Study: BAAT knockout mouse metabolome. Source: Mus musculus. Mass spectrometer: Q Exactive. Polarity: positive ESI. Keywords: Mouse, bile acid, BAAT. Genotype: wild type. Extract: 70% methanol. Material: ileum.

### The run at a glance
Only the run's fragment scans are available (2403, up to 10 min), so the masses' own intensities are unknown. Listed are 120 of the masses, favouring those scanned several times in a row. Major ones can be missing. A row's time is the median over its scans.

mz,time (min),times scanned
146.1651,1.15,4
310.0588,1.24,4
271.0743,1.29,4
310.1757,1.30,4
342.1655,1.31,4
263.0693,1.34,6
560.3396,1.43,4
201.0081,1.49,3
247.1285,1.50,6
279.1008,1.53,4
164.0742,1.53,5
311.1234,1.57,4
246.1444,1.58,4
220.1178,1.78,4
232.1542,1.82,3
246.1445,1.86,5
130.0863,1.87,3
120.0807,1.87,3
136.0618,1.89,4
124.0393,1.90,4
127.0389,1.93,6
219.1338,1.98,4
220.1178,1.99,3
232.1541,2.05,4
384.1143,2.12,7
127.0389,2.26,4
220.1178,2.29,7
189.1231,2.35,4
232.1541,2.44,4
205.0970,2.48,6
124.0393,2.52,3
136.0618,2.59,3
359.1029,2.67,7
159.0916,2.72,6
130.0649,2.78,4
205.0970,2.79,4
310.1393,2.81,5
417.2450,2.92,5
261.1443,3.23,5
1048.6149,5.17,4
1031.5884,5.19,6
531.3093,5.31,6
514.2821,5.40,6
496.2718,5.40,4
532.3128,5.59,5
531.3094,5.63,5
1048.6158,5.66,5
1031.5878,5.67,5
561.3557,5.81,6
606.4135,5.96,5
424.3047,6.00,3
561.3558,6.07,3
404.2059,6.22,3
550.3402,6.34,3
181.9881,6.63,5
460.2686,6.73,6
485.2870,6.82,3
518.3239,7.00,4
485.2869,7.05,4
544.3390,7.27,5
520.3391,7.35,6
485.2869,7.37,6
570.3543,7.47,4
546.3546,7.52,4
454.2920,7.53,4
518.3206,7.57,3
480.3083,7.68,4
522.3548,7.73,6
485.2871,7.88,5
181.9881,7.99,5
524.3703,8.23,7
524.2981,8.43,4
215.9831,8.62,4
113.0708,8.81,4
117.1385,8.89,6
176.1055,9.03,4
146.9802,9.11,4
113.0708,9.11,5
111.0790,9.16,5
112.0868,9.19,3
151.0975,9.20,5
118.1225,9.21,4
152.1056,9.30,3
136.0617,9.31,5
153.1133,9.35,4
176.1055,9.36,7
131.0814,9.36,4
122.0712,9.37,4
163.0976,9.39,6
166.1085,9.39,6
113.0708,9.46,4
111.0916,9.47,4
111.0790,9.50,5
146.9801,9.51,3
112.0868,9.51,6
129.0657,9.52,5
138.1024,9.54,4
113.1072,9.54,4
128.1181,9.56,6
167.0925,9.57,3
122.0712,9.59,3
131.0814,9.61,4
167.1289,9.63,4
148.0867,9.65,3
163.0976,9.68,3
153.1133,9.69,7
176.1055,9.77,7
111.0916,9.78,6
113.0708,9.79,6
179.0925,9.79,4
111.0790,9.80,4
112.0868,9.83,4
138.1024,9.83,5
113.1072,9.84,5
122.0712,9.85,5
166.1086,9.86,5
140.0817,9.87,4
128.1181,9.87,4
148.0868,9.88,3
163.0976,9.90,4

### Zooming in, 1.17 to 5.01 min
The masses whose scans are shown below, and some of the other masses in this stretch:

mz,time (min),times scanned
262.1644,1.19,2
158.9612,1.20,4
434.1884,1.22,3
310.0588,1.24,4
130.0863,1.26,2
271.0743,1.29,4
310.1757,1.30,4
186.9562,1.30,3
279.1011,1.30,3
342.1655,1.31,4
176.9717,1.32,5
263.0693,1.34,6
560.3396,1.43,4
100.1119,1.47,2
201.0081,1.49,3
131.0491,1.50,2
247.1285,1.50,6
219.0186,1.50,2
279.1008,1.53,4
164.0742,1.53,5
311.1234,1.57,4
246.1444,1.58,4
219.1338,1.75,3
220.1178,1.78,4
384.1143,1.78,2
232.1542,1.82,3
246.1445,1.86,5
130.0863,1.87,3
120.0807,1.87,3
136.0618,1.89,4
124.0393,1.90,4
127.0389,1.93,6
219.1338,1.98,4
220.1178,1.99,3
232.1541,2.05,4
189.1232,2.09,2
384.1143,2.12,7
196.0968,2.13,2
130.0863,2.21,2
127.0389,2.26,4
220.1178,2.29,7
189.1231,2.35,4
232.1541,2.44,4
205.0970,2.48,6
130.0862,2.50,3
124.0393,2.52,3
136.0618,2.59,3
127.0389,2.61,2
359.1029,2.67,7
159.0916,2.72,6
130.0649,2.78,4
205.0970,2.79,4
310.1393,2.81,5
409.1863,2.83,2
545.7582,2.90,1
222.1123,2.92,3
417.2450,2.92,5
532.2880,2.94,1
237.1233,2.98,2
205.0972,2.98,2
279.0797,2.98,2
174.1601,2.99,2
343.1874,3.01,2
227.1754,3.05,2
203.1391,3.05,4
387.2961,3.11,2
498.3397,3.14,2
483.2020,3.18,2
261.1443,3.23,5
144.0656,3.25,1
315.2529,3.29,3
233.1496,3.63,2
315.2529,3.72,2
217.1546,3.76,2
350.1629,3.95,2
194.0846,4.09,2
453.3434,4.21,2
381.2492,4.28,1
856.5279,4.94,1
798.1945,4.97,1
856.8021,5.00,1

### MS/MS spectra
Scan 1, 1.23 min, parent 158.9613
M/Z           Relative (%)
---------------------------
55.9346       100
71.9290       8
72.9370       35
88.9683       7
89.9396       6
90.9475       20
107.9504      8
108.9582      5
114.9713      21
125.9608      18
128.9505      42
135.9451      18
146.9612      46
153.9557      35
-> Reads as inorganic or metal-containing ion.

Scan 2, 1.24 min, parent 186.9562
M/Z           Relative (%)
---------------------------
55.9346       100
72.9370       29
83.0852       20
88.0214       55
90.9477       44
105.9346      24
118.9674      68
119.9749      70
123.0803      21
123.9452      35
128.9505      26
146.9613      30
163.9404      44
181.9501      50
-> Reads as inorganic or metal-containing ion.

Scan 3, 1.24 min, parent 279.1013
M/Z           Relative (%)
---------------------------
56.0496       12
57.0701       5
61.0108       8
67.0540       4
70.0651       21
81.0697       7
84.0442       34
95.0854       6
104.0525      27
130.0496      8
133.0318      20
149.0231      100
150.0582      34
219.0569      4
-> [M+H]+ of C10H18N2O5S; best candidate, uncertain: gamma-Glutamylmethionine, CSCCC(NC(=O)CCC(N)C(=O)O)C(=O)O. Class: Carboxylic acids and derivatives.
Possible structures for C10H18N2O5S [M+H]+ (probability): gamma-Glutamylmethionine, CSCCC(NC(=O)CCC(N)C(=O)O)C(=O)O (0.70); other (0.30)
Peak formulas, by exact mass: m/z 150.0582 C5H12NO2S+ (loss of C5H7NO3); m/z 149.0231 C8H5O3+; m/z 133.0318 C5H9O2S+ (loss of C5H10N2O3); m/z 130.0496 C5H8NO3+ (loss of C5H11NO2S); m/z 104.0525 C4H10NS+ (loss of C6H9NO5); m/z 95.0854 C7H11+ (loss of C3H8N2O5S); m/z 84.0442 C4H6NO+ (loss of C6H13NO4S); m/z 81.0697 C6H9+ (loss of C4H10N2O5S); m/z 70.0651 C4H8N+; m/z 67.0540 C5H7+; m/z 61.0108 C2H5S+; m/z 57.0701 C4H9+; m/z 56.0496 C3H6N+

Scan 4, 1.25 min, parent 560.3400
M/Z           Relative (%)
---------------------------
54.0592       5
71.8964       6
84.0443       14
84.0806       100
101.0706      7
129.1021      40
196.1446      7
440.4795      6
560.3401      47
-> C24H46N7O8+; most likely C24H45N7O8 as [M+H]+. No structure assigned. Class: Carboxylic acids and derivatives. This scan alone may not settle the call.
Possible structures for C24H45N7O8 [M+H]+ (probability): CC(C)CC(NC(=O)C(N)CCC(N)=O)C(=O)NC(C)C(=O)NC(C(=O)NC(CCCCN)C(=O)O)C(C)O (in silico) (0.12); other (0.88)
Peak formulas, by exact mass: m/z 560.3401 C24H46N7O8+ precursor; m/z 196.1446 C10H18N3O+; m/z 129.1021 C6H13N2O+; m/z 101.0706 C4H9N2O+; m/z 84.0806 C5H10N+; m/z 84.0443 C4H6NO+

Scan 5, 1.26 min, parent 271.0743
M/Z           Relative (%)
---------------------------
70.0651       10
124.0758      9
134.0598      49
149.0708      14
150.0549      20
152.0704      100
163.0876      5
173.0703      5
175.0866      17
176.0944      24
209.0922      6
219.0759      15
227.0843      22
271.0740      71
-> [M+H]+ of C11H14N2O4S; best candidate, uncertain: Cc1ncc(CO)c(C2NC(C(=O)O)CS2)c1O.
Possible structures for C11H14N2O4S [M+H]+ (probability): Cc1ncc(CO)c(C2NC(C(=O)O)CS2)c1O (0.55); Cc1ncc(CO)c(C=NC(CS)C(=O)O)c1O (in silico) (0.07); other (0.38)
Peak formulas, by exact mass: m/z 271.0740 C11H15N2O4S+ precursor; m/z 227.0843 C10H15N2O2S+ (loss of CO2); m/z 219.0759 C11H11N2O3+; m/z 209.0922 C10H13N2O3+ (loss of CH2OS); m/z 176.0944 C10H12N2O+•; m/z 175.0866 C10H11N2O+ (loss of CH4O3S); m/z 173.0703 C10H9N2O+; m/z 152.0704 C8H10NO2+ (loss of C3H5NO2S); m/z 150.0549 C8H8NO2+ (loss of C3H7NO2S); m/z 149.0708 C8H9N2O+ (loss of C3H6O3S); m/z 134.0598 C8H8NO+ (loss of C3H7NO3S); m/z 124.0758 C7H10NO+ (loss of C4H5NO3S); m/z 70.0651 C4H8N+

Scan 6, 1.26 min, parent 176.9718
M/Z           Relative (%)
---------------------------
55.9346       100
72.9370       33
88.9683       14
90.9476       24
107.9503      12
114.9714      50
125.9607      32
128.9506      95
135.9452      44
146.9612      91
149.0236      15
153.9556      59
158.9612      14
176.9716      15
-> Reads as inorganic or metal-containing ion.

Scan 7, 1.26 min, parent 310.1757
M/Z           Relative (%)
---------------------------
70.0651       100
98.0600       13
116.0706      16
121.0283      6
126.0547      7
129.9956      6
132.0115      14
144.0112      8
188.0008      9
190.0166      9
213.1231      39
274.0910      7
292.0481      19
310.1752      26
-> [M+H]+ of C15H23N3O4; probably Pro-Pro-Pro, O=C(O)C1CCCN1C(=O)C1CCCN1C(=O)C1CCCN1 or a near isomer.
Peak formulas, by exact mass: m/z 310.1752 C15H24N3O4+ precursor; m/z 213.1231 C10H17N2O3+ (loss of C5H7NO); m/z 126.0547 C6H8NO2+ (loss of C9H16N2O2); m/z 121.0283 C7H5O2+ (loss of C8H19N3O2); m/z 116.0706 C5H10NO2+ (loss of C10H14N2O2); m/z 98.0600 C5H8NO+; m/z 70.0651 C4H8N+

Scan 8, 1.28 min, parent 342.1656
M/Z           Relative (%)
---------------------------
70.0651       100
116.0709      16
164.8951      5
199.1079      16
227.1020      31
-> [M+H]+ of C15H23N3O6; probably Pro-Glu-Pro, O=C(O)CCC(NC(=O)C1CCCN1)C(=O)N1CCCC1C(=O)O or a near isomer.
Peak formulas, by exact mass: m/z 227.1020 C10H15N2O4+ (loss of C5H9NO2); m/z 199.1079 C9H15N2O3+ (loss of C6H9NO3); m/z 116.0709 C5H10NO2+; m/z 70.0651 C4H8N+

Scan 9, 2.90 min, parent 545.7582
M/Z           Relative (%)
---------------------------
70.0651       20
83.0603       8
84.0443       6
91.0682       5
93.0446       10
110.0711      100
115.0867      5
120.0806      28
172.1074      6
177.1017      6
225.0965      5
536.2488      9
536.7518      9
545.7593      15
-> Low-mass fragments fit 172.1074 C7H14N3O2+, 120.0806 C8H10N+, 115.0867 C5H11N2O+, 110.0711 C5H8N3+, 93.0446 C5H5N2+, 84.0443 C4H6NO+, 83.0603 C4H7N2+, 70.0651 C4H8N+. No formula scored well. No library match.

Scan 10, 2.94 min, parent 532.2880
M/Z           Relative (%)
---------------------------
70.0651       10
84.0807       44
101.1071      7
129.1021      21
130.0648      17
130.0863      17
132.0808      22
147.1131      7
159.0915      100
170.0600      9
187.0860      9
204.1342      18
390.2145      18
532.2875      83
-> [M+H]+ of C25H37N7O6; a weak lead is CC(N)C(=O)NC(C)C(=O)NC(Cc1c[nH]c2ccccc12)C(=O)NCC(=O)NC(CCCCN)C(=O)O or something close to it.
Peak formulas, by exact mass: m/z 532.2875 C25H38N7O6+ precursor; m/z 204.1342 C8H18N3O3+; m/z 187.0860 C11H11N2O+; m/z 170.0600 C11H8NO+; m/z 159.0915 C10H11N2+; m/z 147.1131 C6H15N2O2+; m/z 132.0808 C9H10N+; m/z 130.0863 C6H12NO2+; m/z 130.0648 C9H8N+; m/z 129.1021 C6H13N2O+; m/z 101.1071 C5H13N2+; m/z 84.0807 C5H10N+; m/z 70.0651 C4H8N+

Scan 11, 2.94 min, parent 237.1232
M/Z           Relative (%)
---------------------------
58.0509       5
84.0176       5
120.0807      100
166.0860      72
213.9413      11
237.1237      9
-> [M+H]+ of C12H16N2O3; a weak lead is Ala-phe, CC(N)C(=O)NC(Cc1ccccc1)C(=O)O or something close to it. Class: Carboxylic acids and derivatives.
Peak formulas, by exact mass: m/z 237.1237 C12H17N2O3+ precursor; m/z 166.0860 C9H12NO2+ (loss of C3H5NO); m/z 120.0807 C8H10N+ (loss of C4H7NO3)

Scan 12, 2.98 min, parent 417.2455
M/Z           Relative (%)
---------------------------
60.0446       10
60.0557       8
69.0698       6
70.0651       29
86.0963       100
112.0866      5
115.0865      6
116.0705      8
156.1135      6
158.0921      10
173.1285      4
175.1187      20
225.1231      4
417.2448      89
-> C17H33N6O6+; most likely C17H32N6O6 as [M+H]+. No structure assigned. Class: Polypeptides.
Peak formulas, by exact mass: m/z 417.2448 C17H33N6O6+ precursor; m/z 225.1231 C11H17N2O3+ (loss of C6H16N4O3); m/z 175.1187 C6H15N4O2+; m/z 173.1285 C8H17N2O2+; m/z 158.0921 C6H12N3O2+; m/z 156.1135 C7H14N3O+; m/z 116.0705 C5H10NO2+; m/z 115.0865 C5H11N2O+; m/z 112.0866 C5H10N3+; m/z 86.0963 C5H12N+; m/z 70.0651 C4H8N+; m/z 69.0698 C5H9+; m/z 60.0446 C2H6NO+

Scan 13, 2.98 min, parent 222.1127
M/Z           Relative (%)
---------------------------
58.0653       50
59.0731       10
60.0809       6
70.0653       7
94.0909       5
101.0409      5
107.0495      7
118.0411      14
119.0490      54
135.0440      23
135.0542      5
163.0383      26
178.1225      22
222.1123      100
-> The ion is C12H16NO3+.
Peak formulas, by exact mass: m/z 222.1123 C12H16NO3+ precursor; m/z 178.1225 C11H16NO+ (loss of CO2); m/z 163.0383 C9H7O3+ (loss of C3H9N); m/z 135.0440 C8H7O2+ (loss of C4H9NO); m/z 119.0490 C8H7O+ (loss of C4H9NO2); m/z 118.0411 C8H6O+•; m/z 107.0495 C7H7O+ (loss of C5H9NO2); m/z 70.0653 C4H8N+ (loss of C8H8O3); m/z 60.0809 C3H10N+ (loss of C9H6O3); m/z 58.0653 C3H8N+ (loss of C9H8O3)

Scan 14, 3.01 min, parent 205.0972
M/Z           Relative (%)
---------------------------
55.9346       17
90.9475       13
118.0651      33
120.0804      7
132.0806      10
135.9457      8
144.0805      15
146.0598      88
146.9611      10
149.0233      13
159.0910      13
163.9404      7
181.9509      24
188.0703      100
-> Level 3: C11H12N2O2 | [M+H]+ | Tryptophan or isomer | NC(Cc1c[nH]c2ccccc12)C(=O)O Could also be O=C(O)CNCc1c[nH]c2ccccc12.
Peak formulas, by exact mass: m/z 188.0703 C11H10NO2+ (loss of NH3); m/z 159.0910 C10H11N2+ (loss of CH2O2); m/z 146.0598 C9H8NO+ (loss of C2H5NO); m/z 144.0805 C10H10N+ (loss of CH3NO2); m/z 132.0806 C9H10N+ (loss of C2H3NO2); m/z 118.0651 C8H8N+ (loss of C3H5NO2)

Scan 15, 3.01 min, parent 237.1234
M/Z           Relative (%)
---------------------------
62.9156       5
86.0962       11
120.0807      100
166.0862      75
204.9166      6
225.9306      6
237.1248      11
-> C12H17N2O3+; most likely C12H16N2O3 as [M+H]+. No structure assigned.
Possible structures for C12H16N2O3 [M+H]+ (probability): Ala-phe, CC(N)C(=O)NC(Cc1ccccc1)C(=O)O (0.30); other (0.70)
Peak formulas, by exact mass: m/z 237.1248 C12H17N2O3+ precursor; m/z 166.0862 C9H12NO2+ (loss of C3H5NO); m/z 120.0807 C8H10N+ (loss of C4H7NO3); m/z 86.0962 C5H12N+ (loss of C7H5NO3)

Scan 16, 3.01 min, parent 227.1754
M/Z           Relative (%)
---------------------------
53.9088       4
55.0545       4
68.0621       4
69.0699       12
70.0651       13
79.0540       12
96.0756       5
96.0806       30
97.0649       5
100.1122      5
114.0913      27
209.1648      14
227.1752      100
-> The ion is C12H23N2O2+.
Peak formulas, by exact mass: m/z 227.1752 C12H23N2O2+ precursor; m/z 209.1648 C12H21N2O+ (loss of H2O); m/z 114.0913 C6H12NO+ (loss of C6H11NO); m/z 100.1122 C6H14N+ (loss of C6H9NO2); m/z 97.0649 C6H9O+ (loss of C6H14N2O); m/z 96.0806 C6H10N+ (loss of C6H13NO2); m/z 79.0540 C6H7+ (loss of C6H16N2O2); m/z 70.0651 C4H8N+ (loss of C8H15NO2); m/z 69.0699 C5H9+ (loss of C7H14N2O2); m/z 55.0545 C4H7+ (loss of C8H16N2O2)

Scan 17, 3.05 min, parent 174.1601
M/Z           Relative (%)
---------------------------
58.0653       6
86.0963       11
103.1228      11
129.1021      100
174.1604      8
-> The ion is C8H20N3O+.
Peak formulas, by exact mass: m/z 174.1604 C8H20N3O+ precursor; m/z 129.1021 C6H13N2O+ (loss of C2H7N); m/z 103.1228 C5H15N2+ (loss of C3H5NO); m/z 86.0963 C5H12N+ (loss of C3H8N2O); m/z 58.0653 C3H8N+ (loss of C5H12N2O)

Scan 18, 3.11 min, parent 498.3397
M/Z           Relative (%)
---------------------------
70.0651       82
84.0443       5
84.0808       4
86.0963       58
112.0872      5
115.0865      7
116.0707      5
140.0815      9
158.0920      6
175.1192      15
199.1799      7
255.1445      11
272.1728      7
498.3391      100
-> C23H44N7O5+; most likely C23H43N7O5 as [M+H]+. No structure assigned. Class: Polypeptides.
Possible structures for C23H43N7O5 [M+H]+ (probability): CCC(C)C(N)C(=O)NC(C(=O)N1CCCC1C(=O)NC(CCCNC(=N)N)C(=O)O)C(C)CC (in silico) (0.06); CCC(C)C(NC(=O)C(N)CC(C)C)C(=O)N1CCCC1C(=O)NC(CCCNC(=N)N)C(=O)O (in silico) (0.04); CCC(C)C(N)C(=O)NC(CC(C)C)C(=O)N1CCCC1C(=O)NC(CCCNC(=N)N)C(=O)O (in silico) (0.04); other (0.86)
Peak formulas, by exact mass: m/z 498.3391 C23H44N7O5+ precursor; m/z 255.1445 C11H19N4O3+; m/z 199.1799 C11H23N2O+; m/z 175.1192 C6H15N4O2+; m/z 158.0920 C6H12N3O2+; m/z 140.0815 C6H10N3O+; m/z 116.0707 C5H10NO2+; m/z 115.0865 C5H11N2O+; m/z 112.0872 C5H10N3+; m/z 86.0963 C5H12N+; m/z 84.0808 C5H10N+; m/z 84.0443 C4H6NO+; m/z 70.0651 C4H8N+

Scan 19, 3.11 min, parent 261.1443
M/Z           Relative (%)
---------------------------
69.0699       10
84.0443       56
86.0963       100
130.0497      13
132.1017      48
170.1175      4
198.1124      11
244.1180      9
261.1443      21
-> Neutral formula C11H20N2O5 ([M+H]+); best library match gamma-Glutamylleucine, SMILES CC(C)CC(NC(=O)CCC(N)C(=O)O)C(=O)O. No standard was run, so an isomer is possible.
Peak formulas, by exact mass: m/z 261.1443 C11H21N2O5+ precursor; m/z 244.1180 C11H18NO5+ (loss of NH3); m/z 198.1124 C10H16NO3+ (loss of CH5NO2); m/z 170.1175 C9H16NO2+ (loss of C2H5NO3); m/z 132.1017 C6H14NO2+ (loss of C5H7NO3); m/z 130.0497 C5H8NO3+ (loss of C6H13NO2); m/z 86.0963 C5H12N+ (loss of C6H9NO5); m/z 84.0443 C4H6NO+ (loss of C7H15NO4)

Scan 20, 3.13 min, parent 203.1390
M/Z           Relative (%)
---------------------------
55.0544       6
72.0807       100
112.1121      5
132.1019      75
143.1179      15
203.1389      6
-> The ion is C9H19N2O3+. Class: Carboxylic acids and derivatives.
Peak formulas, by exact mass: m/z 203.1389 C9H19N2O3+ precursor; m/z 143.1179 C7H15N2O+ (loss of C2H4O2); m/z 132.1019 C6H14NO2+ (loss of C3H5NO); m/z 112.1121 C7H14N+ (loss of C2H5NO3); m/z 72.0807 C4H10N+ (loss of C5H9NO3); m/z 55.0544 C4H7+ (loss of C5H12N2O3)

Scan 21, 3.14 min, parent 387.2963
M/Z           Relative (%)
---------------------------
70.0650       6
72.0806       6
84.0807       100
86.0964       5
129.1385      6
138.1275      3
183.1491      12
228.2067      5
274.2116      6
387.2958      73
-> C19H39N4O4+; most likely C19H38N4O4 as [M+H]+. No structure assigned.
Peak formulas, by exact mass: m/z 387.2958 C19H39N4O4+ precursor; m/z 274.2116 C13H28N3O3+ (loss of C6H11NO); m/z 228.2067 C12H26N3O+ (loss of C7H13NO3); m/z 183.1491 C10H19N2O+; m/z 129.1385 C7H17N2+; m/z 86.0964 C5H12N+; m/z 84.0807 C5H10N+; m/z 72.0806 C4H10N+; m/z 70.0650 C4H8N+

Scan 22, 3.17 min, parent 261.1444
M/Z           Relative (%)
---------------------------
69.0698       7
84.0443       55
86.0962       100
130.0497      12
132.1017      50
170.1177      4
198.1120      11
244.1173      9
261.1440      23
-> C11H20N2O5, seen as [M+H]+. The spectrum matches gamma-Glutamylleucine, CC(C)CC(NC(=O)CCC(N)C(=O)O)C(=O)O (MSI level 2). Isomers are not excluded.
Peak formulas, by exact mass: m/z 261.1440 C11H21N2O5+ precursor; m/z 244.1173 C11H18NO5+ (loss of NH3); m/z 198.1120 C10H16NO3+ (loss of CH5NO2); m/z 170.1177 C9H16NO2+ (loss of C2H5NO3); m/z 132.1017 C6H14NO2+ (loss of C5H7NO3); m/z 130.0497 C5H8NO3+ (loss of C6H13NO2); m/z 86.0962 C5H12N+ (loss of C6H9NO5); m/z 84.0443 C4H6NO+ (loss of C7H15NO4)

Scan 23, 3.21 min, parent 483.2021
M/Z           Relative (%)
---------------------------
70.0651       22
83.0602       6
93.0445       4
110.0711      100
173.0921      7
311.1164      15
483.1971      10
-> C20H31N6O6S+; most likely C20H30N6O6S as [M+H]+. No structure assigned.
Possible structures for C20H30N6O6S [M+H]+ (probability): CSCCC(NC(C)=O)C(=O)NC(Cc1cnc[nH]1)C(=O)N1CCCC1C(=O)NCC(=O)O (in silico) (0.23); other (0.77)
Peak formulas, by exact mass: m/z 483.1971 C20H31N6O6S+ precursor; m/z 311.1164 C13H19N4O3S+ (loss of C7H12N2O3); m/z 173.0921 C7H13N2O3+; m/z 110.0711 C5H8N3+; m/z 83.0602 C4H7N2+; m/z 70.0651 C4H8N+

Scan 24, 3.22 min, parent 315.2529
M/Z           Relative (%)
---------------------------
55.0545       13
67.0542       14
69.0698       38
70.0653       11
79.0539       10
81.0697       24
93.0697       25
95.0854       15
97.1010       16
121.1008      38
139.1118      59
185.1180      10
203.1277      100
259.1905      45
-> C18H34O4, seen as [M+H]+. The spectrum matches Dibutyl sebacate, CCCCOC(=O)CCCCCCCCC(=O)OCCCC (MSI level 2).
Peak formulas, by exact mass: m/z 259.1905 C14H27O4+ (loss of C4H8); m/z 203.1277 C10H19O4+ (loss of C8H16); m/z 139.1118 C9H15O+ (loss of C9H20O3); m/z 121.1008 C9H13+; m/z 97.1010 C7H13+; m/z 95.0854 C7H11+; m/z 93.0697 C7H9+; m/z 81.0697 C6H9+; m/z 79.0539 C6H7+; m/z 69.0698 C5H9+; m/z 67.0542 C5H7+; m/z 55.0545 C4H7+

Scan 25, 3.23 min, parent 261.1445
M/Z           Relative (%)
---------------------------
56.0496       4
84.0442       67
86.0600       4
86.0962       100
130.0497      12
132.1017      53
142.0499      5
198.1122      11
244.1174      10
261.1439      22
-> C11H20N2O5, seen as [M+H]+. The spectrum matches gamma-Glutamylleucine, CC(C)CC(NC(=O)CCC(N)C(=O)O)C(=O)O (MSI level 2). A positional isomer or stereoisomer could give the same spectrum.
Peak formulas, by exact mass: m/z 261.1439 C11H21N2O5+ precursor; m/z 244.1174 C11H18NO5+ (loss of NH3); m/z 198.1122 C10H16NO3+ (loss of CH5NO2); m/z 142.0499 C6H8NO3+ (loss of C5H13NO2); m/z 132.1017 C6H14NO2+ (loss of C5H7NO3); m/z 130.0497 C5H8NO3+ (loss of C6H13NO2); m/z 86.0962 C5H12N+ (loss of C6H9NO5); m/z 86.0600 C4H8NO+ (loss of C7H13NO4); m/z 84.0442 C4H6NO+ (loss of C7H15NO4); m/z 56.0496 C3H6N+

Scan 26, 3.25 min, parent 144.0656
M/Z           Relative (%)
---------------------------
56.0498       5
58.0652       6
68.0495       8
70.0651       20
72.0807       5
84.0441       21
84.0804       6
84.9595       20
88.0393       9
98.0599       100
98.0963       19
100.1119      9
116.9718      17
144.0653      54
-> The ion is C6H10NO3+. May be an in-source fragment.
Peak formulas, by exact mass: m/z 144.0653 C6H10NO3+ precursor; m/z 98.0599 C5H8NO+ (loss of CH2O2); m/z 88.0393 C3H6NO2+ (loss of C3H4O); m/z 84.0441 C4H6NO+ (loss of C2H4O2); m/z 72.0807 C4H10N+ (loss of C2O3); m/z 70.0651 C4H8N+ (loss of C2H2O3); m/z 68.0495 C4H6N+ (loss of C2H4O3); m/z 58.0652 C3H8N+ (loss of C3H2O3); m/z 56.0498 C3H6N+ (loss of C3H4O3)

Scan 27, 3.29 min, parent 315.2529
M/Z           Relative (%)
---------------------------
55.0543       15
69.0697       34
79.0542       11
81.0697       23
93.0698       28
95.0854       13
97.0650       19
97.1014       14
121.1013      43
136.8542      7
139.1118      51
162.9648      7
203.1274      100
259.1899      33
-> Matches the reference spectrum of Dibutyl sebacate. Formula C18H34O4, ion [M+H]+, structure CCCCOC(=O)CCCCCCCCC(=O)OCCCC.
Peak formulas, by exact mass: m/z 259.1899 C14H27O4+ (loss of C4H8); m/z 203.1274 C10H19O4+ (loss of C8H16); m/z 139.1118 C9H15O+ (loss of C9H20O3); m/z 121.1013 C9H13+; m/z 97.1014 C7H13+; m/z 97.0650 C6H9O+; m/z 95.0854 C7H11+; m/z 93.0698 C7H9+; m/z 81.0697 C6H9+; m/z 79.0542 C6H7+; m/z 69.0697 C5H9+; m/z 55.0543 C4H7+

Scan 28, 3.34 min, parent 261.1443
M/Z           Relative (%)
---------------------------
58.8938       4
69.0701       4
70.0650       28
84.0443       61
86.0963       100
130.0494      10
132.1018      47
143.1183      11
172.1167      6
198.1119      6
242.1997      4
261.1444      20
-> Tentative: gamma-Glutamylleucine (C11H20N2O5, [M+H]+), C(CC(N)C(=O)O)C(=O)NC(CC(C)C)C(=O)O, or a close isomer.
Peak formulas, by exact mass: m/z 261.1444 C11H21N2O5+ precursor; m/z 198.1119 C10H16NO3+ (loss of CH5NO2); m/z 132.1018 C6H14NO2+ (loss of C5H7NO3); m/z 130.0494 C5H8NO3+ (loss of C6H13NO2); m/z 86.0963 C5H12N+ (loss of C6H9NO5); m/z 84.0443 C4H6NO+ (loss of C7H15NO4)

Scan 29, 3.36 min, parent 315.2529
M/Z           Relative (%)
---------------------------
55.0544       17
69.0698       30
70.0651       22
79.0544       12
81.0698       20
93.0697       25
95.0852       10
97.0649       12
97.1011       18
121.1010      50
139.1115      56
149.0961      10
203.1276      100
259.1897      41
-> [M+H]+ of Dibutyl sebacate (C18H34O4); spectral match. CCCCOC(=O)CCCCCCCCC(=O)OCCCC.
Peak formulas, by exact mass: m/z 259.1897 C14H27O4+ (loss of C4H8); m/z 203.1276 C10H19O4+ (loss of C8H16); m/z 149.0961 C10H13O+; m/z 139.1115 C9H15O+ (loss of C9H20O3); m/z 121.1010 C9H13+; m/z 97.1011 C7H13+; m/z 97.0649 C6H9O+; m/z 95.0852 C7H11+; m/z 93.0697 C7H9+; m/z 81.0698 C6H9+; m/z 79.0544 C6H7+; m/z 69.0698 C5H9+; m/z 55.0544 C4H7+

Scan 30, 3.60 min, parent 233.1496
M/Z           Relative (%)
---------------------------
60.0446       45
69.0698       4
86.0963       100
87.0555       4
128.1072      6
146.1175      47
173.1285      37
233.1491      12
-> C10H21N2O4+; most likely C10H20N2O4 as [M+H]+. No structure assigned.
Possible structures for C10H20N2O4 [M+H]+ (probability): CCC(C)C(NC(=O)C(N)CO)C(=O)OC (in silico) (0.12); other (0.88)
Peak formulas, by exact mass: m/z 233.1491 C10H21N2O4+ precursor; m/z 173.1285 C8H17N2O2+ (loss of C2H4O2); m/z 146.1175 C7H16NO2+ (loss of C3H5NO2); m/z 128.1072 C7H14NO+ (loss of C3H7NO3); m/z 87.0555 C3H7N2O+ (loss of C7H14O3); m/z 86.0963 C5H12N+ (loss of C5H9NO4); m/z 69.0698 C5H9+ (loss of C5H12N2O4); m/z 60.0446 C2H6NO+ (loss of C8H15NO3)

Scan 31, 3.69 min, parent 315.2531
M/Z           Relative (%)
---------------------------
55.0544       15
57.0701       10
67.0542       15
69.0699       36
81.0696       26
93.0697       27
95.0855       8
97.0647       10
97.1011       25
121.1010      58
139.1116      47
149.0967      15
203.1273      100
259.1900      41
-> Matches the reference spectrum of Dibutyl sebacate. Formula C18H34O4, ion [M+H]+, structure CCCCOC(=O)CCCCCCCCC(=O)OCCCC.
Peak formulas, by exact mass: m/z 259.1900 C14H27O4+ (loss of C4H8); m/z 203.1273 C10H19O4+ (loss of C8H16); m/z 149.0967 C10H13O+; m/z 139.1116 C9H15O+ (loss of C9H20O3); m/z 121.1010 C9H13+; m/z 97.1011 C7H13+; m/z 97.0647 C6H9O+; m/z 95.0855 C7H11+; m/z 93.0697 C7H9+; m/z 81.0696 C6H9+; m/z 69.0699 C5H9+; m/z 67.0542 C5H7+; m/z 57.0701 C4H9+; m/z 55.0544 C4H7+

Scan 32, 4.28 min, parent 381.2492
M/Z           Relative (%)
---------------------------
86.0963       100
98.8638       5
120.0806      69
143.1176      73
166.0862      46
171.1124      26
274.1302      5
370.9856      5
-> Ion formula probably C19H33N4O4+.
Peak formulas, by exact mass: m/z 171.1124 C8H15N2O2+; m/z 166.0862 C9H12NO2+; m/z 143.1176 C7H15N2O+; m/z 120.0806 C8H10N+; m/z 86.0963 C5H12N+

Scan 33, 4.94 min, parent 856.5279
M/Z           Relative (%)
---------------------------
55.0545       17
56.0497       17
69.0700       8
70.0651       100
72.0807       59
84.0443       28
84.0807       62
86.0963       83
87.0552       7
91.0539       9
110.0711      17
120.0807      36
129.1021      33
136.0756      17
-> Low-mass fragments fit 136.0756 C8H10NO+, 129.1021 C6H13N2O+, 120.0807 C8H10N+, 110.0711 C5H8N3+, 91.0539 C7H7+, 87.0552 C3H7N2O+, 86.0963 C5H12N+, 84.0807 C5H10N+, 84.0443 C4H6NO+, 72.0807 C4H10N+, 70.0651 C4H8N+, 69.0700 C5H9+, 56.0497 C3H6N+, 55.0545 C4H7+. No formula scored well. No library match.

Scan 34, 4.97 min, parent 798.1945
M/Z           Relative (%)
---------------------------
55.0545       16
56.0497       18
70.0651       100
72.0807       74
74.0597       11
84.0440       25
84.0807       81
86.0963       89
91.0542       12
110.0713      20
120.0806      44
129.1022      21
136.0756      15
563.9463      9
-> Low-mass fragments fit 136.0756 C8H10NO+, 129.1022 C6H13N2O+, 120.0806 C8H10N+, 110.0713 C5H8N3+, 91.0542 C7H7+, 86.0963 C5H12N+, 84.0807 C5H10N+, 84.0440 C4H6NO+, 74.0597 C3H8NO+, 72.0807 C4H10N+, 70.0651 C4H8N+, 56.0497 C3H6N+, 55.0545 C4H7+. No formula scored well. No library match.

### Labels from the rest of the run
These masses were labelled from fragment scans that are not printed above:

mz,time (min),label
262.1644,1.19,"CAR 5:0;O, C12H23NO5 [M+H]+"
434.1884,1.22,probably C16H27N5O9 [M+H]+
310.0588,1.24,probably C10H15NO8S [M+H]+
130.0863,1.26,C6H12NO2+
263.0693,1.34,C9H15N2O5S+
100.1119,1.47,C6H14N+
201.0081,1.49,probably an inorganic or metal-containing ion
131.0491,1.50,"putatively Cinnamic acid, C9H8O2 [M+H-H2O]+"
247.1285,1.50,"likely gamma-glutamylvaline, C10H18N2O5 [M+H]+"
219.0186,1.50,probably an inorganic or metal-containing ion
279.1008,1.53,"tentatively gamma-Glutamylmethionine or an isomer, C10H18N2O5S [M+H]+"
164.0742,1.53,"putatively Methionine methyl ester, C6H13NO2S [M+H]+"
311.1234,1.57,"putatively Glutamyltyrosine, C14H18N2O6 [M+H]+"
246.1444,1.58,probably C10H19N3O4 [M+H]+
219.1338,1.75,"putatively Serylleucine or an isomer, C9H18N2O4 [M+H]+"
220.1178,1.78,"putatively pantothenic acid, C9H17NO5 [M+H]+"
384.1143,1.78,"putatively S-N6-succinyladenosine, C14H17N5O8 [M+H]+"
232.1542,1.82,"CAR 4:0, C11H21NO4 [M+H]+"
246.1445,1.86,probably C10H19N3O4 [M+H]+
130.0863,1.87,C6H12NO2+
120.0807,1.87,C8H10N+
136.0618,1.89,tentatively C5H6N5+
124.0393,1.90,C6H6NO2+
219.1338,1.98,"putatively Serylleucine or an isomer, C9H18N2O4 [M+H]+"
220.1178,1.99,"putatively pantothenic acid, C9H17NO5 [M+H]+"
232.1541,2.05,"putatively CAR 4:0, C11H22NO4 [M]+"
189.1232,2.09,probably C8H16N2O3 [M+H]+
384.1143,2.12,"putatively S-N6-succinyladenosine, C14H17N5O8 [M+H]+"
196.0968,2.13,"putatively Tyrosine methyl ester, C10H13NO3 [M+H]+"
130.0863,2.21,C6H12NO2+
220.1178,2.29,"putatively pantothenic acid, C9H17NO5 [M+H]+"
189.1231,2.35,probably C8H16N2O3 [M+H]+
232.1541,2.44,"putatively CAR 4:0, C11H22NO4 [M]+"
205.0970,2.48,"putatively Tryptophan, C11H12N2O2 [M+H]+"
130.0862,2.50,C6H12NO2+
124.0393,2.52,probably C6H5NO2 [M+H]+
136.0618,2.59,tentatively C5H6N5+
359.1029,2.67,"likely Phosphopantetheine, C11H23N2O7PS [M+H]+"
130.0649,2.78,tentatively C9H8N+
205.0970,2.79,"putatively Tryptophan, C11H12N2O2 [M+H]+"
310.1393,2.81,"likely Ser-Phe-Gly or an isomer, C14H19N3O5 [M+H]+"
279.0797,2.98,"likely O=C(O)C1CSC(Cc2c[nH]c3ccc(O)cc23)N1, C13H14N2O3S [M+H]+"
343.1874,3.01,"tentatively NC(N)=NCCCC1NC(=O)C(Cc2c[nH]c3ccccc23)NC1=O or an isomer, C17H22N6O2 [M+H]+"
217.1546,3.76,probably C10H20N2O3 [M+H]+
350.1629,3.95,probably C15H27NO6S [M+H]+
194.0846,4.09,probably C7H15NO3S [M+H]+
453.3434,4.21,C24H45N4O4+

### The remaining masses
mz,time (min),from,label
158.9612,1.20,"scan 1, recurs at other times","probably an inorganic or metal-containing ion (perhaps background, or a peak's tail)"
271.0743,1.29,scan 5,"tentatively Cc1ncc(CO)c(C2NC(C(=O)O)CS2)c1O, C11H14N2O4S [M+H]+"
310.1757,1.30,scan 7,"likely Pro-Pro-Pro or an isomer, C15H23N3O4 [M+H]+"
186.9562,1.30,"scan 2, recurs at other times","probably an inorganic or metal-containing ion (perhaps background, or a peak's tail)"
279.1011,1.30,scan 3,"tentatively gamma-Glutamylmethionine, C10H18N2O5S [M+H]+"
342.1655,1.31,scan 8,"likely Pro-Glu-Pro or an isomer, C15H23N3O6 [M+H]+"
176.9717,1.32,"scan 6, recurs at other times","probably an inorganic or metal-containing ion (perhaps background, or a peak's tail)"
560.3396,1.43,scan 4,probably C24H45N7O8 [M+H]+
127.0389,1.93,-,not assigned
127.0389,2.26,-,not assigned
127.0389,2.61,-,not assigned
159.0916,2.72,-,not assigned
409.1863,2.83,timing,probably [2M+H]+ of the molecule that gives 205.0970 (putatively Tryptophan)
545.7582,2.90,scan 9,not assigned
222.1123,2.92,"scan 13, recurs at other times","C12H16NO3+ (perhaps background, or a peak's tail)"
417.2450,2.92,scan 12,probably C17H32N6O6 [M+H]+
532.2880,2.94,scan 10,"tentatively CC(N)C(=O)NC(C)C(=O)NC(Cc1c[nH]c2ccccc12)C(=O)NCC(=O)NC(CCCCN)C(=O)O or an isomer, C25H37N7O6 [M+H]+"
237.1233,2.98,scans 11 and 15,"tentatively Ala-phe or an isomer, C12H16N2O3 [M+H]+"
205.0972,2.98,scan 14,"tentatively Tryptophan or an isomer, C11H12N2O2 [M+H]+"
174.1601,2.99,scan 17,C8H20N3O+
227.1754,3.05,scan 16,C12H23N2O2+
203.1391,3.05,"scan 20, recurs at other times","C9H19N2O3+ (perhaps background, or a peak's tail)"
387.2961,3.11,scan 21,probably C19H38N4O4 [M+H]+
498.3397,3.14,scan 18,probably C23H43N7O5 [M+H]+
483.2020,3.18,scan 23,probably C20H30N6O6S [M+H]+
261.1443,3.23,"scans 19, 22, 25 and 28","putatively gamma-Glutamylleucine or an isomer, C11H20N2O5 [M+H]+"
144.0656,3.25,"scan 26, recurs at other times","C6H10NO3+ (perhaps background, or a peak's tail)"
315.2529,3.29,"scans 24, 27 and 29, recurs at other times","putatively Dibutyl sebacate, C18H34O4 [M+H]+, usually a lab contaminant (perhaps background, or a peak's tail)"
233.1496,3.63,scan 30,probably C10H20N2O4 [M+H]+
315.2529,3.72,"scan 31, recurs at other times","putatively Dibutyl sebacate, C18H34O4 [M+H]+, usually a lab contaminant (perhaps background, or a peak's tail)"
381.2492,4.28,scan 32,tentatively C19H33N4O4+
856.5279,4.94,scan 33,not assigned
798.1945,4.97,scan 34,not assigned
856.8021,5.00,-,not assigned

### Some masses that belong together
- At 2.79 min, 2 masses probably come from one molecule, putatively Tryptophan (C11H12N2O2): 205.0970 [M+H]+ and 409.1863 [2M+H]+.